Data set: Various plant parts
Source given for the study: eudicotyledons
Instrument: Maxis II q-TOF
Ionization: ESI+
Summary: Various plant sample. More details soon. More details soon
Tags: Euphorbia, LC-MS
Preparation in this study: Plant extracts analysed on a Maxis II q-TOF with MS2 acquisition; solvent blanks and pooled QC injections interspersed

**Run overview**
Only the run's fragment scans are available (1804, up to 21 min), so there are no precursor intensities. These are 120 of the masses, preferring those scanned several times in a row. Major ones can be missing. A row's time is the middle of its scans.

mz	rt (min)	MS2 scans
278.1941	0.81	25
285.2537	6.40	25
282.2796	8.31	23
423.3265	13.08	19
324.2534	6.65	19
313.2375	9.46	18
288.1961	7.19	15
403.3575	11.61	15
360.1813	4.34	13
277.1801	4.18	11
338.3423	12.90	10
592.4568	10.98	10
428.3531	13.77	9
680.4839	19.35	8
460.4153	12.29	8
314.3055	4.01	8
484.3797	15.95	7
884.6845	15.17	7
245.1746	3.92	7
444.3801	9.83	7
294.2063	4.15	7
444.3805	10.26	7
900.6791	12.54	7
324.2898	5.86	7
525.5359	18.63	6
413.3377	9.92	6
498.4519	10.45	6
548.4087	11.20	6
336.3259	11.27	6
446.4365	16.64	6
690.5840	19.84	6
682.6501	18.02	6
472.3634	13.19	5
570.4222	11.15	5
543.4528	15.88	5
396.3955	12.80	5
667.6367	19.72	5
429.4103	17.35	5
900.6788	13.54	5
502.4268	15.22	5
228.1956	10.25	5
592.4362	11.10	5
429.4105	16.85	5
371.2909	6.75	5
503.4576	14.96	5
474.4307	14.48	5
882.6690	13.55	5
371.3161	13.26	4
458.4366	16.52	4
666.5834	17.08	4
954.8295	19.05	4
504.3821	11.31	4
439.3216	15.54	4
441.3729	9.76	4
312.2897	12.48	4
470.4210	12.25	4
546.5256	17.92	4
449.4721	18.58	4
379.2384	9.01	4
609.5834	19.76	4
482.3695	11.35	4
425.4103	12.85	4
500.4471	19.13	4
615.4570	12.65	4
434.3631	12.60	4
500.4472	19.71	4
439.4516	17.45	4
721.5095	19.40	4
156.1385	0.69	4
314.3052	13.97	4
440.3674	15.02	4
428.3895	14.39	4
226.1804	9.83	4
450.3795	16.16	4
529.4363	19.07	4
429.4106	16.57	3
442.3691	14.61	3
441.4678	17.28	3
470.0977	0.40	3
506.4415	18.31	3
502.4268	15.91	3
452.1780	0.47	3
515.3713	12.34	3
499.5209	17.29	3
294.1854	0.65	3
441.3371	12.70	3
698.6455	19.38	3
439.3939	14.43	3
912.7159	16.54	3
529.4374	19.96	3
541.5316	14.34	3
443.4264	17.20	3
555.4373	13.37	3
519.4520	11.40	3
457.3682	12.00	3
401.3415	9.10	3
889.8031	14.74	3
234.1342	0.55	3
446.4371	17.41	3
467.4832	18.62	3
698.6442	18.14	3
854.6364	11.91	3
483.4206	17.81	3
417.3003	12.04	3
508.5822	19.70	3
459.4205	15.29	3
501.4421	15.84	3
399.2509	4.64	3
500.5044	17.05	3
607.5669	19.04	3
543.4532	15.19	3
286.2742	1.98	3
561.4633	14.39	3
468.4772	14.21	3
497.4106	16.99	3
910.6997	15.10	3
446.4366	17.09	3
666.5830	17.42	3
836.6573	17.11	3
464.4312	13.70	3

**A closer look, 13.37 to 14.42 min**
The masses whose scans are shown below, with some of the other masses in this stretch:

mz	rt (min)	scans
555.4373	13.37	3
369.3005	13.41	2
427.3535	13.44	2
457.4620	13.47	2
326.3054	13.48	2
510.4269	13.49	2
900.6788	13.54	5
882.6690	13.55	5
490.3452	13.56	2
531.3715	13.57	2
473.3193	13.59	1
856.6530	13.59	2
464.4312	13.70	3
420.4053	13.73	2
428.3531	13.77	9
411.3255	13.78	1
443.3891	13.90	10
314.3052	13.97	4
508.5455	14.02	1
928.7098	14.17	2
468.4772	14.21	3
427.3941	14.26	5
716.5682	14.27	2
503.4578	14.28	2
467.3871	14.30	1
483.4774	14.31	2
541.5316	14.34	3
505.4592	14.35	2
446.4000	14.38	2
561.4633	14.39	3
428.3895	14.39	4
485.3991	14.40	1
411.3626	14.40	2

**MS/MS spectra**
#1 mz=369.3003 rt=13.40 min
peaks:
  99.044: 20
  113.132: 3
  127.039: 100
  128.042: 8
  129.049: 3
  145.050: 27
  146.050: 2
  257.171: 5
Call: Likely formula C22H40O4 ([M+H]+, ion C22H41O4+). Estimated probability 0.97.
Fragment ions: 145.050 = C6H9O4+; 127.039 = C6H7O3+; 99.044 = C5H7O2+

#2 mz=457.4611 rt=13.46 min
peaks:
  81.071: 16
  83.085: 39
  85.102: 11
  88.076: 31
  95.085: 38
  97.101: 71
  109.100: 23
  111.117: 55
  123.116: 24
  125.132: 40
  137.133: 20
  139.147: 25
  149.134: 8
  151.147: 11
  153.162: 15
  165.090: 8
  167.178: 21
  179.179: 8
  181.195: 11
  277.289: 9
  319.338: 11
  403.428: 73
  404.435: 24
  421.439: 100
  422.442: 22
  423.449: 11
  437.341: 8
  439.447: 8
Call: Likely formula C29H60O3 ([M+H]+, ion C29H61O3+). Estimated probability 0.97.
Fragment ions: 421.439 = C29H57O+; 403.428 = C29H55+; 181.195 = C13H25+; 179.179 = C13H23+; 151.147 = C11H19+; 125.132 = C9H17+; 111.117 = C8H15+; 109.100 = C8H13+; 97.101 = C7H13+; 95.085 = C7H11+; 85.102 = C6H13+; 83.085 = C6H11+; 81.071 = C6H9+

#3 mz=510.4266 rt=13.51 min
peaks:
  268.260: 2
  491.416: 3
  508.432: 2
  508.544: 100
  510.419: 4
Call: Ion formula probably C29H56N3O4+. This ion alone may not settle the call. Some main peaks are unassigned, so the spectrum may be mixed.

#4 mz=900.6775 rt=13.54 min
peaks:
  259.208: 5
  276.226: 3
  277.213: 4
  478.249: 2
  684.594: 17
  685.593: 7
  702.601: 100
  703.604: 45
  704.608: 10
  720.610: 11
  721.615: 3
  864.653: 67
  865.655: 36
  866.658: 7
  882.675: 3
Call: Tentatively the lipid HexCer 44:3;O6 (C50H93NO12, [M+H]+). Estimated probability 0.74.
Fragment ions: 864.653 = C50H90NO10+; 702.601 = C44H80NO5+

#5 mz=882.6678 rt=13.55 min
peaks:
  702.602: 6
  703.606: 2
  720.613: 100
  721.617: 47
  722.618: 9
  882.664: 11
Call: Elutes with scan 4, and together they fit one molecule, C50H93NO12, as [M+H]+ there and [M+H-H2O]+ here. That would make the ion C50H92NO11+.
Fragment ions: 882.664 = precursor; 720.613 = C44H82NO6+; 702.602 = C44H80NO5+

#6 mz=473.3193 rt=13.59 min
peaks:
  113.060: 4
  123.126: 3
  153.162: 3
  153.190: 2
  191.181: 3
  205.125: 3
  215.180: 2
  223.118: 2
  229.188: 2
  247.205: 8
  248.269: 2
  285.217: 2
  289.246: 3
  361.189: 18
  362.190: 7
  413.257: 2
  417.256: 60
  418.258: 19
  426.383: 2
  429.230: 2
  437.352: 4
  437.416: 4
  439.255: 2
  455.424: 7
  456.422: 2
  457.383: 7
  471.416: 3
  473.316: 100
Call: Neutral losses: C4H8 to 417.256. Fragments with one fitting formula: 113.060 C6H9O2+.

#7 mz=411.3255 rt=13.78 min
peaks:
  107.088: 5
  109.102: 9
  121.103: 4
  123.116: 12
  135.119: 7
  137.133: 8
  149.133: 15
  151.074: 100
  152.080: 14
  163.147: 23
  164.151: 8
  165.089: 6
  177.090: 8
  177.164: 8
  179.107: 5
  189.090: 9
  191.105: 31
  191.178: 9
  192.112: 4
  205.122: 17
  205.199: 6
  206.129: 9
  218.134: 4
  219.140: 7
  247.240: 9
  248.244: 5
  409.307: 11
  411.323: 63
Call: Likely formula C28H42O2 ([M+H]+, ion C28H43O2+). Estimated probability 0.98. Likely class: Prenol lipids.
Fragment ions: 411.323 = precursor; 247.240 = C18H31+; 205.122 = C13H17O2+; 191.105 = C12H15O2+; 189.090 = C12H13O2+; 179.107 = C11H15O2+; 177.164 = C13H21+; 177.090 = C11H13O2+; 151.074 = C9H11O2+; 109.102 = C8H13+
Ranked candidates for C28H42O2 [M+H]+: CC(C=CC=C(C)CCCC(C)C)=CCCC1(C)CCc2c(C)c(O)cc(C)c2O1, p=0.17; gamma-Tocotrienol, CC(C)=CCCC(C)=CCCC(C)=CCCC1(C)CCc2cc(O)c(C)c(C)c2O1, p=0.07; none of these, p=0.76

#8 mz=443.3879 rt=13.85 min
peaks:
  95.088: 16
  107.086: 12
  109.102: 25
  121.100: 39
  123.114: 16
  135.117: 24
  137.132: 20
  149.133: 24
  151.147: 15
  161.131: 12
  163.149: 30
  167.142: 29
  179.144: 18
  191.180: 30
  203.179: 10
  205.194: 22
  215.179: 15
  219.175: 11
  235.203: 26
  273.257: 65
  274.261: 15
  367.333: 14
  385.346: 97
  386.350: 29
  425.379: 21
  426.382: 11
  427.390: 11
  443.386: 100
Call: The ion is C30H51O2+. Estimated probability 1.00.
Fragment ions: 443.386 = precursor; 425.379 = C30H49O+; 385.346 = C27H45O+; 273.257 = C20H33+; 215.179 = C16H23+; 205.194 = C15H25+; 203.179 = C15H23+; 161.131 = C12H17+; 151.147 = C11H19+; 107.086 = C8H11+

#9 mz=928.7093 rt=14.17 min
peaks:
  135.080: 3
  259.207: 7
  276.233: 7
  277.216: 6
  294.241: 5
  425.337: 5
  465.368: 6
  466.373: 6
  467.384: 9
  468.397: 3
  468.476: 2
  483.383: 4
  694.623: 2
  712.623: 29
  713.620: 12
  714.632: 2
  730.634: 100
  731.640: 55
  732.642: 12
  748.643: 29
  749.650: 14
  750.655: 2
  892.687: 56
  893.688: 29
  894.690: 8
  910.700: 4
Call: Neutral losses: 2 H2O to 892.687, C6H12O6 to 748.643.

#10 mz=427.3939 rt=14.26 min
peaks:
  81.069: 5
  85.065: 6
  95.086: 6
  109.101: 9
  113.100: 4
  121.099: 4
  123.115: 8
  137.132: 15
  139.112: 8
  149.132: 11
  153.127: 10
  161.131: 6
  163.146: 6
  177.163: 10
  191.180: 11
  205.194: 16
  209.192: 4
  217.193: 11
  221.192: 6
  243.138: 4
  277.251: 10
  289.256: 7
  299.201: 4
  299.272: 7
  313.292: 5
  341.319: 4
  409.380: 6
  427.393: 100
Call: The ion is C30H51O+. Estimated probability 1.00.
Fragment ions: 427.393 = precursor; 409.380 = C30H49+; 341.319 = C25H41+; 299.272 = C22H35+; 277.251 = C19H33O+; 205.194 = C15H25+; 177.163 = C13H21+; 153.127 = C10H17O+; 139.112 = C9H15O+; 109.101 = C8H13+; 95.086 = C7H11+; 85.065 = C5H9O+

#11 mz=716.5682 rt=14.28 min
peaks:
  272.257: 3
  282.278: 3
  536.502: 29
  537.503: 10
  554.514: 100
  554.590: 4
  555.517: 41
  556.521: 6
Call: [M+H-H2O]+ of HexCer 34:0;O4, C40H79NO10. Estimated probability 0.97.
Fragment ions: 554.514 = C34H68NO4+; 536.502 = C34H66NO3+

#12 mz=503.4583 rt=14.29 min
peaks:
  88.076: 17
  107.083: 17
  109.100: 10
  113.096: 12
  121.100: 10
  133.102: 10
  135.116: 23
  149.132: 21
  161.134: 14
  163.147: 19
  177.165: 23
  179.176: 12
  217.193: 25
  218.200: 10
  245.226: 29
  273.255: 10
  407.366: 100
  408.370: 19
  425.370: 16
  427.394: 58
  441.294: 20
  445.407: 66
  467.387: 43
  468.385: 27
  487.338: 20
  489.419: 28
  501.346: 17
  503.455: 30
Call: Fragments with one fitting formula: 113.096 C7H13O+, 109.100 C8H13+, 88.076 C4H10NO+.

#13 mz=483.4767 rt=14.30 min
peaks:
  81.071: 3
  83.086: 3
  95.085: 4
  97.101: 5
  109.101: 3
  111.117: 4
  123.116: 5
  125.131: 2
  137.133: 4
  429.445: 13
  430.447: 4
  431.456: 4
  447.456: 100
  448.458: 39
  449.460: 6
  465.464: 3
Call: Likely formula C31H62O3 ([M+H]+, ion C31H63O3+). Estimated probability 0.97.
Fragment ions: 447.456 = C31H59O+; 429.445 = C31H57+; 111.117 = C8H15+; 97.101 = C7H13+

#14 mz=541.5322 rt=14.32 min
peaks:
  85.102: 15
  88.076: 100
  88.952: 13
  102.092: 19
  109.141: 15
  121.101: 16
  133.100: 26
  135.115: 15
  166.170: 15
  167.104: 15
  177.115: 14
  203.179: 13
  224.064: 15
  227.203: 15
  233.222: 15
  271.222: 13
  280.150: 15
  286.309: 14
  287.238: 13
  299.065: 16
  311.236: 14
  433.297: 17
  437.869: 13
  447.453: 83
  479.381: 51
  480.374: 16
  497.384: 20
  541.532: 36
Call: Fragments with one fitting formula: 102.092 C5H12NO+, 88.076 C4H10NO+.

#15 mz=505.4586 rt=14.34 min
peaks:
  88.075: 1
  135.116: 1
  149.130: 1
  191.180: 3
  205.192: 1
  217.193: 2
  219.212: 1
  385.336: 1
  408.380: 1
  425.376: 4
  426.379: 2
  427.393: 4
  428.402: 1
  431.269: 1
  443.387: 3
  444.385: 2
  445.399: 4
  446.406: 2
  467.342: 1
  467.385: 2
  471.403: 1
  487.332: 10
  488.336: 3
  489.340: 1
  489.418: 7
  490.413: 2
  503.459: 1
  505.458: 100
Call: Elutes with scan 13, and together they fit one molecule, C31H62O3, as [M+H]+ there and [M+Na]+ here. The ion is then C31H62NaO3+.

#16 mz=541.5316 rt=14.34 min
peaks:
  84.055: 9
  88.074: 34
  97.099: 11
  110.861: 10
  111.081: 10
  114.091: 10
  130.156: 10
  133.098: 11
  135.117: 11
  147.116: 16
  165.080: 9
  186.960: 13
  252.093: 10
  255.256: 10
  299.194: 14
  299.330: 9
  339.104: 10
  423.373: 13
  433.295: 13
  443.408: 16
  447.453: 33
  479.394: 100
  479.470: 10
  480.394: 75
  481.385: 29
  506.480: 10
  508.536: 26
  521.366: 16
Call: Fragments with one fitting formula: 147.116 C11H15+, 111.081 C7H11O+, 84.055 C3H6N3+.

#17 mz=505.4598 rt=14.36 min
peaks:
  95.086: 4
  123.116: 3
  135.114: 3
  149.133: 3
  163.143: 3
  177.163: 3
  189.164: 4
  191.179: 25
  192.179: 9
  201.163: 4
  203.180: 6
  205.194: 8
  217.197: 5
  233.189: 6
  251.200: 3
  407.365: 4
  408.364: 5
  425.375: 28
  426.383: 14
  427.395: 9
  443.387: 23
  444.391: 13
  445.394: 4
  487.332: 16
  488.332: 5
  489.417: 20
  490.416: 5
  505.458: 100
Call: Comes out with scan 13, and together they fit one molecule, C31H62O3, as [M+H]+ there and [M+Na]+ here. The ion is then C31H62NaO3+.
Fragment ions: 505.458 = precursor; 205.194 = C15H25+; 203.180 = C15H23+; 189.164 = C14H21+; 177.163 = C13H21+; 95.086 = C7H11+

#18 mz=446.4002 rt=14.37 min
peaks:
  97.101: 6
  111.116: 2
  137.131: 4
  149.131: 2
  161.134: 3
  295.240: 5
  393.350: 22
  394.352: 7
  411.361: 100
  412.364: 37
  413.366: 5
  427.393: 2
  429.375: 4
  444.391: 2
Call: Ion formula probably C29H52NO2+. This ion alone may not settle the call. Estimated probability 0.70.
Fragment ions: 411.361 = C29H47O+; 393.350 = C29H45+; 97.101 = C7H13+

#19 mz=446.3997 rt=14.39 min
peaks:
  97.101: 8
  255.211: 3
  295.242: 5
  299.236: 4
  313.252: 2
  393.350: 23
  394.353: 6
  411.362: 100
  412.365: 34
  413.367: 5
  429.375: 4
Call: Likely formula C29H48O2 ([M+NH4]+, ion C29H52NO2+). Estimated probability 0.95.
Fragment ions: 411.362 = C29H47O+; 393.350 = C29H45+; 97.101 = C7H13+

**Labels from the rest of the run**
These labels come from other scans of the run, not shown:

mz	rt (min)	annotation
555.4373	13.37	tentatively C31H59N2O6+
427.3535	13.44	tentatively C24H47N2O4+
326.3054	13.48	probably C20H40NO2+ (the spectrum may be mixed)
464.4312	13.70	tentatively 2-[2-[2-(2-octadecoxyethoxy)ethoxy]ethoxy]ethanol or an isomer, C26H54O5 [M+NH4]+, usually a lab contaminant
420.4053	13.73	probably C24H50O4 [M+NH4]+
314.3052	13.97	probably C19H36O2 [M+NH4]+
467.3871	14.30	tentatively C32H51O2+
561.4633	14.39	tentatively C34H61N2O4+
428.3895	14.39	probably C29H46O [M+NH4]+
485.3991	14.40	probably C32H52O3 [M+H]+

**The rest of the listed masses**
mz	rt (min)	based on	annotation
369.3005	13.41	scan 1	probably C22H40O4 [M+H]+
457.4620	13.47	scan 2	probably C29H60O3 [M+H]+
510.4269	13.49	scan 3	tentatively C29H56N3O4+ (the spectrum may be mixed)
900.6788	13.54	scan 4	tentatively HexCer 44:3;O6, C50H93NO12 [M+H]+
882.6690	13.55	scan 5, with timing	probably [M+H-H2O]+ of the molecule that gives 900.6788 (tentatively HexCer 44:3;O6)
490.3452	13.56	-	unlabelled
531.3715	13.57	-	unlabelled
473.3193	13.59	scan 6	unlabelled
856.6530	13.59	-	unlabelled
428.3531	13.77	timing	probably [M+NH4]+ of the molecule that gives 411.3255 (C28H42O2)
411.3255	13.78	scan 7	probably C28H42O2 [M+H]+
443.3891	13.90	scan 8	C30H51O2+
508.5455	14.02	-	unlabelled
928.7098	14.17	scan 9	unlabelled
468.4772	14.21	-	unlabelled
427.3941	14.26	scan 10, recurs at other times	C30H51O+ (perhaps background, or a peak's tail)
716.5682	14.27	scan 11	HexCer 34:0;O4, C40H79NO10 [M+H-H2O]+
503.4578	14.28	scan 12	unlabelled
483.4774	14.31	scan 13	probably C31H62O3 [M+H]+
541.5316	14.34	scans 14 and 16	unlabelled
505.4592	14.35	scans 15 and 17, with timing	probably [M+Na]+ of the molecule that gives 483.4774 (C31H62O3)
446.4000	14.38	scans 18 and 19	probably C29H48O2 [M+NH4]+
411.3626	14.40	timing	probably [M+H-H2O]+ of the molecule that gives 446.4000 (C29H48O2)

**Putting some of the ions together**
- At 13.54 min, 2 masses probably come from one molecule, tentatively HexCer 44:3;O6 (C50H93NO12): 900.6788 [M+H]+ and 882.6690 [M+H-H2O]+.
- At 13.78 min, 2 masses probably come from one molecule, C28H42O2: 411.3255 [M+H]+ and 428.3531 [M+NH4]+.
- At 14.31 min, 2 masses probably come from one molecule, C31H62O3: 483.4774 [M+H]+ and 505.4592 [M+Na]+.
- At 14.38 min, 2 masses probably come from one molecule, C29H48O2: 446.4000 [M+NH4]+ and 411.3626 [M+H-H2O]+.